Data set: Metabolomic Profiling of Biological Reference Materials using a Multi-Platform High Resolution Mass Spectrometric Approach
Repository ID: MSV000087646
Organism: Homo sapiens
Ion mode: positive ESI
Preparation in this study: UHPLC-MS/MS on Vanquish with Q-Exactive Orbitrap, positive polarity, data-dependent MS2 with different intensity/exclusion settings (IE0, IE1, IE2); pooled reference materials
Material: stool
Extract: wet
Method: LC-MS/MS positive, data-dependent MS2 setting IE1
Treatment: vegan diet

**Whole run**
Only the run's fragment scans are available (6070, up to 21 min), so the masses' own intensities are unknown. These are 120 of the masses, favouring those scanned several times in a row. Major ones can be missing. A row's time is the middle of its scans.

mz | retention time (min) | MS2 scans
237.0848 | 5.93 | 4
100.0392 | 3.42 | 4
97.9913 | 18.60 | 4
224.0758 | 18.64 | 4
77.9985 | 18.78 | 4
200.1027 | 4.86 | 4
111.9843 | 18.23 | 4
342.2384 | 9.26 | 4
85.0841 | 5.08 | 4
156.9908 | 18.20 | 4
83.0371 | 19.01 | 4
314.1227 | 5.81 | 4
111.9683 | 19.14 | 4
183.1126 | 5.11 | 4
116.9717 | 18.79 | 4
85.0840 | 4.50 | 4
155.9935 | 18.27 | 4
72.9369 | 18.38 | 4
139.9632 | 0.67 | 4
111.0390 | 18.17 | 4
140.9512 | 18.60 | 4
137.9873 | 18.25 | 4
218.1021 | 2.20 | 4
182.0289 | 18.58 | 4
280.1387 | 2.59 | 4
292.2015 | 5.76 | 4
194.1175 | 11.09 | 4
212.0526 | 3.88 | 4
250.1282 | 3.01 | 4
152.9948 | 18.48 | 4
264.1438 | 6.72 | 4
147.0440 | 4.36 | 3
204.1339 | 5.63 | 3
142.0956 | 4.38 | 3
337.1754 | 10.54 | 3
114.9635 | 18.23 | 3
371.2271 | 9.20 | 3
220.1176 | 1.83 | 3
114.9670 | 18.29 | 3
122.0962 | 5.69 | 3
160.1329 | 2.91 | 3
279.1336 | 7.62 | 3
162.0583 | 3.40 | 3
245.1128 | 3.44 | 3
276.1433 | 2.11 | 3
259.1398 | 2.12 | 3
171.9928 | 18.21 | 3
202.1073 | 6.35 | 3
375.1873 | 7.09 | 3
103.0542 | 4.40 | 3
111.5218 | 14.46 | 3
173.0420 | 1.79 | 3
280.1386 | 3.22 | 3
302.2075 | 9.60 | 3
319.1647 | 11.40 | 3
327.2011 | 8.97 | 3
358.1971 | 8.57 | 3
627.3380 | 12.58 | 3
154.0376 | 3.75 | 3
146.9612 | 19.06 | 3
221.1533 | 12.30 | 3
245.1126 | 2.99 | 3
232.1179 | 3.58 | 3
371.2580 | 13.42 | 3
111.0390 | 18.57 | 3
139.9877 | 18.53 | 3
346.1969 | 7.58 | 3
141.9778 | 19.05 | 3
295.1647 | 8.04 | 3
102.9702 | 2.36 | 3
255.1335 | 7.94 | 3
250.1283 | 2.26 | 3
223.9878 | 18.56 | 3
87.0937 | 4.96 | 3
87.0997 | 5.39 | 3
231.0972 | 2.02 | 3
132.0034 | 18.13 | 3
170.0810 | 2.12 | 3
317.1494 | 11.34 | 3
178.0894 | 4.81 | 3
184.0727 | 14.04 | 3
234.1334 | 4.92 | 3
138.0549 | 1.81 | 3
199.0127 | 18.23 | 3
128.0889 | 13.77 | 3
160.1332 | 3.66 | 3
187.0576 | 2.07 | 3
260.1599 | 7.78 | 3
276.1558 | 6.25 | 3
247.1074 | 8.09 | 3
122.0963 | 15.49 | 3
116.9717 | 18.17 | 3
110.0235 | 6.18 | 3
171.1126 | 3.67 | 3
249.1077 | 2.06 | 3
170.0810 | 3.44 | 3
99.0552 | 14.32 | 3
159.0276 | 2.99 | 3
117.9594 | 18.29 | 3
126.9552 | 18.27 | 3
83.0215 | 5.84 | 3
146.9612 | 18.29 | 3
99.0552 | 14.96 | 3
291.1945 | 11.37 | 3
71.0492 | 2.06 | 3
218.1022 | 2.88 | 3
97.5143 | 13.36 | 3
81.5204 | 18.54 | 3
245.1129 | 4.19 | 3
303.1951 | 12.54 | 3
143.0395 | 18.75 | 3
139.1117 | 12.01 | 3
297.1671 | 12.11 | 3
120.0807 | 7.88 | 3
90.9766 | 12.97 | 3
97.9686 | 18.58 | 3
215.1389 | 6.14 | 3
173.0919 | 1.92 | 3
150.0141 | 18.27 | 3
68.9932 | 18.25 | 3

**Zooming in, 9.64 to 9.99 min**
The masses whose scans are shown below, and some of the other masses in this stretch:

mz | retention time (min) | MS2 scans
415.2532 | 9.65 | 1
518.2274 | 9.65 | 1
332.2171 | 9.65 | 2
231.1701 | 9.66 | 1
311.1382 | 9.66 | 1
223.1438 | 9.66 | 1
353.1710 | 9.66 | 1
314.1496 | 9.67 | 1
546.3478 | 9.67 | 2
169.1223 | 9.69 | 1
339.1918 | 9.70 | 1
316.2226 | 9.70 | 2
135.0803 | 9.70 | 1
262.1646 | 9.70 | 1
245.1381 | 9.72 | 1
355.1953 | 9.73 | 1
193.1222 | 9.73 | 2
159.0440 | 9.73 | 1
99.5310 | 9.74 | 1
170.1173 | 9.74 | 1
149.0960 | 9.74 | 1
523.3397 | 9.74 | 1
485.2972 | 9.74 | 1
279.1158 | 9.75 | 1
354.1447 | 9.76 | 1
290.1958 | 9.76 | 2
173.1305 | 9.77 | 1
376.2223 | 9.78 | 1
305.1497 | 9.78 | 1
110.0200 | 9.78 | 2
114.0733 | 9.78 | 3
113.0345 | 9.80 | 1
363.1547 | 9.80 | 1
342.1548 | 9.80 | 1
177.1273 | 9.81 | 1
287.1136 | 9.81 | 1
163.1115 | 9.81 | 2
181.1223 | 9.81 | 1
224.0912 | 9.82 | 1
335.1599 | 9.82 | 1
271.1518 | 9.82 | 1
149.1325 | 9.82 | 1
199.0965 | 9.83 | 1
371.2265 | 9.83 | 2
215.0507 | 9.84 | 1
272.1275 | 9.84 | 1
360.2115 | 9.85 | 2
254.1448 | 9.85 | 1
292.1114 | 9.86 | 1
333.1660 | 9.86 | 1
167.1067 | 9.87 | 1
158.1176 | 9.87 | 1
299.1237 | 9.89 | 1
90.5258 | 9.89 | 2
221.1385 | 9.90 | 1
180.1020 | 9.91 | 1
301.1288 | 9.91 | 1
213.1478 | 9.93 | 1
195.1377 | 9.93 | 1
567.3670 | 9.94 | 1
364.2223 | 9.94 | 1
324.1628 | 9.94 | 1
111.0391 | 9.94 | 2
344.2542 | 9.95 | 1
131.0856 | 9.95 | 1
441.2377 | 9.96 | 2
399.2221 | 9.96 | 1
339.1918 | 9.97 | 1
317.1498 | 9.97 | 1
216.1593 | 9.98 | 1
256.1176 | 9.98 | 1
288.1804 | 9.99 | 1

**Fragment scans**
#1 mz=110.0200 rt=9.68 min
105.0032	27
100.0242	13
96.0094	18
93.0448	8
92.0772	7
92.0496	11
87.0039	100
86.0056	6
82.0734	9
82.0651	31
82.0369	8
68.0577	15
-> Reads as inorganic or metal-containing ion. A better scan would help confirm this. Estimated probability 0.90.

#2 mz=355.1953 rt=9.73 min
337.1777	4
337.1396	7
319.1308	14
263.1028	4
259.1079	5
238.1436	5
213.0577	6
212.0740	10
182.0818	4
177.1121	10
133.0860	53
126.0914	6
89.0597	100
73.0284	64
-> Best ion formula, uncertain: C15H31O9+. This ion alone may not settle the call. Estimated probability 0.80.
Peak assignments:
73.0284 C3H5O2+
89.0597 C4H9O2+
133.0860 C6H13O3+
177.1121 C8H17O4+

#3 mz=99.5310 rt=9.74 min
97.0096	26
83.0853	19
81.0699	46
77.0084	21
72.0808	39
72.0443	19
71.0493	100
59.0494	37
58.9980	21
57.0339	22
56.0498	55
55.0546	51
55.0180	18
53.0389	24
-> Not annotated.

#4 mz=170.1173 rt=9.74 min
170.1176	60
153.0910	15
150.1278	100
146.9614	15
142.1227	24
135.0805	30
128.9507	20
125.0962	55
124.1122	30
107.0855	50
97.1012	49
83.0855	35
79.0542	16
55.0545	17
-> Composition C9H16NO2+; not identified further. Estimated probability 1.00.
Possible structures for C9H17NO3 [M+H-H2O]+ (probability):
0.10 9-amino-9-oxononanoic acid, NC(=O)CCCCCCCC(=O)O
0.90 none of these
Peak assignments:
55.0545 C4H7+
79.0542 C6H7+
83.0855 C6H11+
97.1012 C7H13+
107.0855 C8H11+
124.1122 C8H14N+
125.0962 C8H13O+
135.0805 C9H11O+
142.1227 C8H16NO+
153.0910 C9H13O2+
170.1176 precursor

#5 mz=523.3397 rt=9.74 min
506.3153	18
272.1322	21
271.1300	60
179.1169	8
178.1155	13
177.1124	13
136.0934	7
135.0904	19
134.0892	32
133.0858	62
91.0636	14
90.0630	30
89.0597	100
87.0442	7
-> Low-mass fragments fit 133.0858 C6H13O3+, 89.0597 C4H9O2+, 87.0442 C4H7O2+. Commonly read as 133.0858 (polyethylene glycol unit), 89.0597 (polyethylene glycol unit), though other structures fit.

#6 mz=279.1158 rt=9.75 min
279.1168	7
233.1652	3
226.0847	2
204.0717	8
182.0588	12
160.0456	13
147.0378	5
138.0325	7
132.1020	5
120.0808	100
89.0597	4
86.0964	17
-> Candidate ion formulas, none certain: C14H19N2O2S+ 0.42. Low-mass fragments fit 120.0808 C8H10N+, 86.0964 C5H12N+. Commonly read as 120.0808 (phenylalanine immonium), 86.0964 (leucine or isoleucine immonium), though other structures fit.

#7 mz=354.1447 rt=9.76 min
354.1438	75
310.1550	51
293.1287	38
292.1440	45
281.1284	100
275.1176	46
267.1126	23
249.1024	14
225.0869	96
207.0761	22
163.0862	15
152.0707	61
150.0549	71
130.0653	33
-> [M+H]+ of C19H19N3O4; a weak lead is Cc1ncc(CO)c(C2NC(C(=O)O)Cc3c2[nH]c2ccccc32)c1O or something close to it. Estimated probability 0.50.
Possible structures for C19H19N3O4 [M+H]+ (probability):
0.40 Cc1ncc(CO)c(C2NC(C(=O)O)Cc3c2[nH]c2ccccc32)c1O
0.05 Cc1ncc(CO)c(C=NC(Cc2c[nH]c3ccccc23)C(=O)O)c1O
0.04 O=C(O)C1=CC(=CC=NC(Cc2c[nH]c3ccccc23)C(=O)O)CCN1
0.51 none of these
Peak assignments:
130.0653 C9H8N+
150.0549 C8H8NO2+
152.0707 C8H10NO2+
163.0862 C9H11N2O+
207.0761 C10H11N2O3+
225.0869 C10H13N2O4+
249.1024 C16H13N2O+
267.1126 C16H15N2O2+
275.1176 C18H15N2O+
281.1284 C17H17N2O2+
292.1440 C18H18N3O+
293.1287 C18H17N2O2+
310.1550 C18H20N3O2+
354.1438 precursor

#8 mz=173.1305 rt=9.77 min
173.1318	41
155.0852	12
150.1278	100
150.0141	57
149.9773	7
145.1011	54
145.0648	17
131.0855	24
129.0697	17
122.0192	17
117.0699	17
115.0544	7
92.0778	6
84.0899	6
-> Low-mass fragments fit 145.1011 C11H13+, 131.0855 C10H11+, 129.0697 C10H9+.

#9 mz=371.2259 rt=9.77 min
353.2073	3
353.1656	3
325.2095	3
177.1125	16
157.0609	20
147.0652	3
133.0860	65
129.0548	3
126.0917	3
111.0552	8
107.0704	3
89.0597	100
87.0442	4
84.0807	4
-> Candidate ion formulas, none certain: C16H35O9+ 0.10. Low-mass fragments fit 157.0609 C6H9N2O3+, 133.0860 C6H13O3+, 111.0552 C5H7N2O+, 89.0597 C4H9O2+. Commonly read as 133.0860 (polyethylene glycol unit), 89.0597 (polyethylene glycol unit), though other structures fit.

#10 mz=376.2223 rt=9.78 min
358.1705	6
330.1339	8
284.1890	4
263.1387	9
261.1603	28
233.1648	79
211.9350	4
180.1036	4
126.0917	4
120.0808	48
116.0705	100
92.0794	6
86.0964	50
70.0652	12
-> [M+H]+ of C20H29N3O4; a weak lead is Leu-Phe-Pro, CC(C)CC(N)C(=O)NC(Cc1ccccc1)C(=O)N1CCCC1C(=O)O or something close to it. Estimated probability 0.52. Class: Carboxylic acids and derivatives.
Possible structures for C20H29N3O4 [M+H]+ (probability):
0.25 Leu-Phe-Pro, CC(C)CC(N)C(=O)NC(Cc1ccccc1)C(=O)N1CCCC1C(=O)O
0.09 Ile-Phe-Pro, CCC(C)C(N)C(=O)NC(Cc1ccccc1)C(=O)N1CCCC1C(=O)O
0.04 Phe-Leu-Pro, CC(C)CC(NC(=O)C(N)Cc1ccccc1)C(=O)N1CCCC1C(=O)O
0.04 Phe-Ile-Pro, CCC(C)C(NC(=O)C(N)Cc1ccccc1)C(=O)N1CCCC1C(=O)O
0.58 none of these
Peak assignments:
70.0652 C4H8N+
86.0964 C5H12N+
116.0705 C5H10NO2+
120.0808 C8H10N+
126.0917 C7H12NO+
233.1648 C14H21N2O+
261.1603 C15H21N2O2+
263.1387 C14H19N2O3+

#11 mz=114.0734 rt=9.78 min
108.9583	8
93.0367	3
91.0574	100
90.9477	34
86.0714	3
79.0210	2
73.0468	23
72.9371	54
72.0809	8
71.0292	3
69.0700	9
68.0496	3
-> No confident match or formula.

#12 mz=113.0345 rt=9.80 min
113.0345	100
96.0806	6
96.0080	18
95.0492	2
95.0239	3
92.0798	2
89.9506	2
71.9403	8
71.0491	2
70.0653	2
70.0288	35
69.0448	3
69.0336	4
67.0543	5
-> [M+H]+ of C4H4N2O2; best candidate, uncertain: Uracil, O=c1cc[nH]c(=O)[nH]1. Estimated probability 0.63.
Possible structures for C4H4N2O2 [M+H]+ (probability):
0.63 Uracil, O=c1cc[nH]c(=O)[nH]1
0.37 none of these
Peak assignments:
69.0448 C3H5N2+
70.0288 C3H4NO+
95.0239 C4H3N2O+
96.0080 C4H2NO2+
113.0345 precursor

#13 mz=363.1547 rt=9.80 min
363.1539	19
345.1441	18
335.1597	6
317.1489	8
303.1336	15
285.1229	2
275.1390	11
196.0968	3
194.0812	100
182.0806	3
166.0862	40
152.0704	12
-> Best ion formula, uncertain: C18H23N2O6+. Estimated probability 0.50.
Peak assignments:
152.0704 C8H10NO2+
166.0862 C9H12NO2+
194.0812 C10H12NO3+
275.1390 C15H19N2O3+
303.1336 C16H19N2O4+
317.1489 C17H21N2O4+
335.1597 C17H23N2O5+
345.1441 C18H21N2O5+
363.1539 precursor

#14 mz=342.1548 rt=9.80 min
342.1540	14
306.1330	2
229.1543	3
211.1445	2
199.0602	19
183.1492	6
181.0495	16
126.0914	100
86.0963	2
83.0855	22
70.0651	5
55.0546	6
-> Best ion formula, uncertain: C16H24NO7+. Estimated probability 0.65.
Peak assignments:
55.0546 C4H7+
70.0651 C4H8N+
83.0855 C6H11+
126.0914 C7H12NO+
181.0495 C9H9O4+
199.0602 C9H11O5+
342.1540 precursor

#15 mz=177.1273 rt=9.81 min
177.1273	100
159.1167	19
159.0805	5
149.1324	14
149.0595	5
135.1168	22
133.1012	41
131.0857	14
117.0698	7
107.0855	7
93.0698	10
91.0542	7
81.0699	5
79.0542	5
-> Composition C12H17O+; not identified further. Estimated probability 1.00.
Peak assignments:
79.0542 C6H7+
81.0699 C6H9+
91.0542 C7H7+
93.0698 C7H9+
107.0855 C8H11+
117.0698 C9H9+
131.0857 C10H11+
133.1012 C10H13+
135.1168 C10H15+
149.1324 C11H17+
159.1167 C12H15+
177.1273 precursor

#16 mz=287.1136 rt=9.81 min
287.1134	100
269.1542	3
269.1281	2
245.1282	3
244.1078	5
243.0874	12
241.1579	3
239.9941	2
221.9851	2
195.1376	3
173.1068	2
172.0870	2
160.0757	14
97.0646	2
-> [M+H]+ of C14H14N4O3; best candidate, uncertain: 10-(2-hydroxyethyl)-7,8-dimethylbenzo[g]pteridine-2,4-dione, Cc1cc2nc3c(=O)[nH]c(=O)nc-3n(CCO)c2cc1C. Estimated probability 0.68.
Possible structures for C14H14N4O3 [M+H]+ (probability):
0.68 10-(2-hydroxyethyl)-7,8-dimethylbenzo[g]pteridine-2,4-dione, Cc1cc2nc3c(=O)[nH]c(=O)nc-3n(CCO)c2cc1C
0.32 none of these
Peak assignments:
97.0646 C6H9O+
160.0757 C10H10NO+
172.0870 C10H10N3+
173.1068 C11H13N2+
243.0874 C12H11N4O2+
244.1078 C13H14N3O2+
287.1134 precursor

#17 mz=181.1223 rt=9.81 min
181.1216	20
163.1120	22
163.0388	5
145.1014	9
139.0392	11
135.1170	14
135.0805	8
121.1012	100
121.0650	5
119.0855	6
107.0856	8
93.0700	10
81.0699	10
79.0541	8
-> Ion C11H17O2+, likely [M+H]+ of C11H16O2; structure open. Estimated probability 0.87.
Peak assignments:
79.0541 C6H7+
81.0699 C6H9+
93.0700 C7H9+
107.0856 C8H11+
119.0855 C9H11+
121.0650 C8H9O+
121.1012 C9H13+
135.0805 C9H11O+
135.1170 C10H15+
145.1014 C11H13+
163.1120 C11H15O+
181.1216 precursor

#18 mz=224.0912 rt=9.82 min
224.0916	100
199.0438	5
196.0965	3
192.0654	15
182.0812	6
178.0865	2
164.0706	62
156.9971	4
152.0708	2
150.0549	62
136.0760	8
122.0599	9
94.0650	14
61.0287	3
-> Ion C11H14NO4+, likely [M+H]+ of C11H13NO4; structure open. Estimated probability 0.70.
Peak assignments:
61.0287 C2H5O2+
94.0650 C6H8N+
122.0599 C7H8NO+
136.0760 C8H10NO+
150.0549 C8H8NO2+
164.0706 C9H10NO2+
182.0812 C9H12NO3+
192.0654 C10H10NO3+
196.0965 C10H14NO3+
224.0916 precursor

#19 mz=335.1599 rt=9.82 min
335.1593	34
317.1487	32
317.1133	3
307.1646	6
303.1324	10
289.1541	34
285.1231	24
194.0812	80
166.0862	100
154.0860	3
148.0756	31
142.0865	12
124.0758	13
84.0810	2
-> Composition C17H23N2O5+; not identified further. Estimated probability 0.97.
Peak assignments:
124.0758 C7H10NO+
142.0865 C7H12NO2+
148.0756 C9H10NO+
166.0862 C9H12NO2+
194.0812 C10H12NO3+
285.1231 C16H17N2O3+
289.1541 C16H21N2O3+
307.1646 C16H23N2O4+
317.1487 C17H21N2O4+
335.1593 precursor

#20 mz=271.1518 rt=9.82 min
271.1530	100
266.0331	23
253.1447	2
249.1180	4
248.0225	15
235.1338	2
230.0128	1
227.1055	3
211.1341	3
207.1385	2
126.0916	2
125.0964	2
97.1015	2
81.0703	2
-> Low-mass fragments fit 126.0916 C7H12NO+, 97.1015 C7H13+, 81.0703 C6H9+.

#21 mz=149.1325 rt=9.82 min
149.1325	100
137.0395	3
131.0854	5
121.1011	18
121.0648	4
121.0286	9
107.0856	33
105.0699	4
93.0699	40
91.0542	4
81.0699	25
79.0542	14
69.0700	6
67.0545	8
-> Composition C11H17+; not identified further. Estimated probability 1.00.
Peak assignments:
67.0545 C5H7+
69.0700 C5H9+
79.0542 C6H7+
81.0699 C6H9+
91.0542 C7H7+
93.0699 C7H9+
105.0699 C8H9+
107.0856 C8H11+
121.1011 C9H13+
149.1325 precursor

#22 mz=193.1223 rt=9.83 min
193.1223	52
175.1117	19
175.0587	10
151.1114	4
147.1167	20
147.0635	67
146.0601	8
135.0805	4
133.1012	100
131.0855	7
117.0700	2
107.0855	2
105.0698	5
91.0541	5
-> [M+H-H2O]+ of C12H18O3; probably Jasmonic acid, CCC=CCC1C(=O)CCC1CC(=O)O or a near isomer. Estimated probability 0.79.
Possible structures for C12H18O3 [M+H-H2O]+ (probability):
0.37 Jasmonic acid, CCC=CCC1C(=O)CCC1CC(=O)O
0.63 none of these
Peak assignments:
91.0541 C7H7+
105.0698 C8H9+
131.0855 C10H11+
133.1012 C10H13+
147.1167 C11H15+
175.1117 C12H15O+
193.1223 precursor

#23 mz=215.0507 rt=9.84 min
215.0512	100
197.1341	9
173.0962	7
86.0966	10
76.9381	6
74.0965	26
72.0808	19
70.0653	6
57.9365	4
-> Not annotated.

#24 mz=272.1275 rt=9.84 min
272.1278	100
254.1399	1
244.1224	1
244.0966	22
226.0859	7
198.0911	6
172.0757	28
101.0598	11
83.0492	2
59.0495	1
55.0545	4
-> Composition C16H18NO3+; not identified further. Estimated probability 0.99.
Peak assignments:
55.0545 C4H7+
83.0492 C5H7O+
101.0598 C5H9O2+
172.0757 C11H10NO+
198.0911 C13H12NO+
226.0859 C14H12NO2+
244.0966 C14H14NO3+
272.1278 precursor

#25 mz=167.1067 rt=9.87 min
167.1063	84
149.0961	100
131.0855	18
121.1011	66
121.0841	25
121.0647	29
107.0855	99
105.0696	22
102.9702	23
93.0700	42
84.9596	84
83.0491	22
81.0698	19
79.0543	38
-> Composition C10H15O2+; not identified further. Possibly formed in the source. Estimated probability 1.00.
Peak assignments:
79.0543 C6H7+
81.0698 C6H9+
83.0491 C5H7O+
93.0700 C7H9+
105.0696 C8H9+
107.0855 C8H11+
121.0647 C8H9O+
121.1011 C9H13+
131.0855 C10H11+
149.0961 C10H13O+
167.1063 precursor

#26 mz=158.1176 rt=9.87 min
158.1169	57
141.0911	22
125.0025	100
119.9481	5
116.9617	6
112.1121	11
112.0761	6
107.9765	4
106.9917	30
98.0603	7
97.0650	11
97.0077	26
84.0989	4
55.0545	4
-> Composition C8H16NO2+; not identified further. A better scan would help confirm this.

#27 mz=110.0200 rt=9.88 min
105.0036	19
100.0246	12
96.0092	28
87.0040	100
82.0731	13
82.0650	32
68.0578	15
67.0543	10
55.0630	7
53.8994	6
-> Reads as inorganic or metal-containing ion. A better scan would help confirm this. Estimated probability 0.90.

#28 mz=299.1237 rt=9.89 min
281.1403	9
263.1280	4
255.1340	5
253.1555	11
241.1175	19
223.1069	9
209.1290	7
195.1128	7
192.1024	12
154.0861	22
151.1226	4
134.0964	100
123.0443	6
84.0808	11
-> Formula C13H18N2O6 ([M+H]+), rings plus double bonds: 6. No structure assigned.
Peak assignments:
84.0808 C5H10N+
123.0443 C7H7O2+
134.0964 C9H12N+
151.1226 C9H15N2+
154.0861 C8H12NO2+
192.1024 C11H14NO2+
195.1128 C10H15N2O2+
209.1290 C11H17N2O2+
223.1069 C11H15N2O3+
241.1175 C11H17N2O4+
255.1340 C12H19N2O4+

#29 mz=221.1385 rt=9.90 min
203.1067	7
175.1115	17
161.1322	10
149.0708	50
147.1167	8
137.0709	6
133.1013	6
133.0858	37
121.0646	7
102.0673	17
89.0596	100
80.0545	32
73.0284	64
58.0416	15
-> Ion C10H21O5+, likely [M+H]+ of C10H20O5; structure open. Estimated probability 0.77.
Possible structures (probability):
0.24 15-Crown-5, C1COCCOCCOCCOCCO1 as [M+H]+
0.04 pentaethylene glycol, OCCOCCOCCOCCOCCO as [M+H-H2O]+
0.72 none of these
Peak assignments:
73.0284 C3H5O2+
89.0596 C4H9O2+
121.0646 C8H9O+
133.0858 C6H13O3+

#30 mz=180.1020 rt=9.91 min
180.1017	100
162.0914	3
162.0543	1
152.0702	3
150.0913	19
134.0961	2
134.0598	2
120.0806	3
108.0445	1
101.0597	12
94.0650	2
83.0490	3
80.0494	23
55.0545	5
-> [M]+ of C10H14NO2; a weak lead is carboxybutylpyridinium, O=C(O)CCCC[n+]1ccccc1 or something close to it. Estimated probability 0.52.
Possible structures for C10H14NO2 [M]+ (probability):
0.39 carboxybutylpyridinium, O=C(O)CCCC[n+]1ccccc1
0.61 none of these
Peak assignments:
55.0545 C4H7+
80.0494 C5H6N+
83.0490 C5H7O+
94.0650 C6H8N+
101.0597 C5H9O2+
108.0445 C6H6NO+
120.0806 C8H10N+
134.0598 C8H8NO+
134.0961 C9H12N+
150.0913 C9H12NO+
152.0702 C8H10NO2+
162.0914 C10H12NO+
180.1017 precursor

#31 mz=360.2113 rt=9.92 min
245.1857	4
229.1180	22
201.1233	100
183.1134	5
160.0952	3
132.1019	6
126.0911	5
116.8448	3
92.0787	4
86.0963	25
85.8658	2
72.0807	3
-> [M+H]+ of C16H29N3O6; a weak lead is Asp-Ile-Ile, CCC(C)C(NC(=O)C(NC(=O)C(N)CC(=O)O)C(C)CC)C(=O)O or something close to it. Estimated probability 0.51.
Peak assignments:
86.0963 C5H12N+
126.0911 C7H12NO+
132.1019 C6H14NO2+
183.1134 C9H15N2O2+
201.1233 C9H17N2O3+
229.1180 C10H17N2O4+

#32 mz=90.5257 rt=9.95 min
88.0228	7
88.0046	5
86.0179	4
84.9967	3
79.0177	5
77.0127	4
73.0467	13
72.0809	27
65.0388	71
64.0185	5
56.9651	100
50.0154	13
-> Unassigned.

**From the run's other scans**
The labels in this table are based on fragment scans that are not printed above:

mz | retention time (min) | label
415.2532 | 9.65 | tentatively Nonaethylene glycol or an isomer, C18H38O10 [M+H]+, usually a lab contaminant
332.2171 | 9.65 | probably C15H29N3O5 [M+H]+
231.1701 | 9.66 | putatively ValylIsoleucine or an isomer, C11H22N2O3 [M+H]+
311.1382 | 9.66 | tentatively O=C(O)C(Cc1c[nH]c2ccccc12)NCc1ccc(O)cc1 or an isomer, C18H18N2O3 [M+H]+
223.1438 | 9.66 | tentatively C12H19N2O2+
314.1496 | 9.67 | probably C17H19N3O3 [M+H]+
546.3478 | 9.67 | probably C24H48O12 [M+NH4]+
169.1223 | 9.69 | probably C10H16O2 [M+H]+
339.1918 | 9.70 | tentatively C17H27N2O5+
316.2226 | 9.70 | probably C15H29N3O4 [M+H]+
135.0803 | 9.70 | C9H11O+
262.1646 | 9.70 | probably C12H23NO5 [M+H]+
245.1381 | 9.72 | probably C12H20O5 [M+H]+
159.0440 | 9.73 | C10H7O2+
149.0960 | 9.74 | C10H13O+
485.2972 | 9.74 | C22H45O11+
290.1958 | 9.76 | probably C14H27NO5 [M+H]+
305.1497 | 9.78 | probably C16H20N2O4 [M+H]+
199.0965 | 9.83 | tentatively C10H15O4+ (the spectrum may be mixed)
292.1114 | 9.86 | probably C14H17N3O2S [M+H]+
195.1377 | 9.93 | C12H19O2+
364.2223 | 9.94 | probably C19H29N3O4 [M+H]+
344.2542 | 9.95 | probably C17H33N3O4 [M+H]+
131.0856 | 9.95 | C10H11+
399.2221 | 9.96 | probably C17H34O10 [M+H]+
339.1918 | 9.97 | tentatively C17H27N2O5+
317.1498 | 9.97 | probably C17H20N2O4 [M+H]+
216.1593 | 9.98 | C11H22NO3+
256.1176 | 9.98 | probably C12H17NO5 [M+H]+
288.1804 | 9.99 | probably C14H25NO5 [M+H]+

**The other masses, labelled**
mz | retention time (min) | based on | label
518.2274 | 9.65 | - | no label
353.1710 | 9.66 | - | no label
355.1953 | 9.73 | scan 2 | tentatively C15H31O9+
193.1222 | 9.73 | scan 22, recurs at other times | likely Jasmonic acid or an isomer, C12H18O3 [M+H-H2O]+ (perhaps background, or a peak's tail)
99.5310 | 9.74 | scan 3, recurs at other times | no label (perhaps background, or a peak's tail)
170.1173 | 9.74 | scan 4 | C9H16NO2+
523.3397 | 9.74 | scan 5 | no label
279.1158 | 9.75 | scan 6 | no label
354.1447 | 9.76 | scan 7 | tentatively Cc1ncc(CO)c(C2NC(C(=O)O)Cc3c2[nH]c2ccccc32)c1O or an isomer, C19H19N3O4 [M+H]+
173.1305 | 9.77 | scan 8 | no label
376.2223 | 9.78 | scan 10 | tentatively Leu-Phe-Pro or an isomer, C20H29N3O4 [M+H]+
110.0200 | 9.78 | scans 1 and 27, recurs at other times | probably an inorganic or metal-containing ion (perhaps background, or a peak's tail)
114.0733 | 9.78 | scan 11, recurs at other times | no label (perhaps background, or a peak's tail)
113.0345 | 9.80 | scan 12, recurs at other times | tentatively Uracil, C4H4N2O2 [M+H]+ (perhaps background, or a peak's tail)
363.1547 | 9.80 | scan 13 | tentatively C18H23N2O6+
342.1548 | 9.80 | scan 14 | tentatively C16H24NO7+
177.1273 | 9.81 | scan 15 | C12H17O+
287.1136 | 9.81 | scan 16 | tentatively 10-(2-hydroxyethyl)-7,8-dimethylbenzo[g]pteridine-2,4-dione, C14H14N4O3 [M+H]+
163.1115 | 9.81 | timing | probably [M+H-H2O]+ of the molecule that gives 181.1223 (C11H16O2)
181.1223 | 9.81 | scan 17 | probably C11H16O2 [M+H]+
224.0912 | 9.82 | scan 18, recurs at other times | probably C11H13NO4 [M+H]+ (perhaps background, or a peak's tail)
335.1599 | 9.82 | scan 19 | C17H23N2O5+
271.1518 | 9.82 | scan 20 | no label
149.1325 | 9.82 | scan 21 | C11H17+
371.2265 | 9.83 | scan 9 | no label
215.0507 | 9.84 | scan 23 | no label
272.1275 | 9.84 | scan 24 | C16H18NO3+
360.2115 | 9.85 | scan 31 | tentatively Asp-Ile-Ile or an isomer, C16H29N3O6 [M+H]+
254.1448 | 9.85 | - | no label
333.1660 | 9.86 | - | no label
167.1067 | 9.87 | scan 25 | C10H15O2+
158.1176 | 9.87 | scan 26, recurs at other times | probably C8H16NO2+ (perhaps background, or a peak's tail)
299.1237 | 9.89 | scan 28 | probably C13H18N2O6 [M+H]+
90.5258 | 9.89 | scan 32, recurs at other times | no label (perhaps background, or a peak's tail)
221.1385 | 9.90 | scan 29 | probably C10H20O5 [M+H]+
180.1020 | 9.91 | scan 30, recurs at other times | tentatively carboxybutylpyridinium or an isomer, C10H14NO2 [M]+ (perhaps background, or a peak's tail)
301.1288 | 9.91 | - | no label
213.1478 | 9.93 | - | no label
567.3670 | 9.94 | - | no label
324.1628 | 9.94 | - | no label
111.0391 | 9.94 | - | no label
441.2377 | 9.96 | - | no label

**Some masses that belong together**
- At 9.81 min, 2 masses probably come from one molecule, C11H16O2: 181.1223 [M+H]+ and 163.1115 [M+H-H2O]+.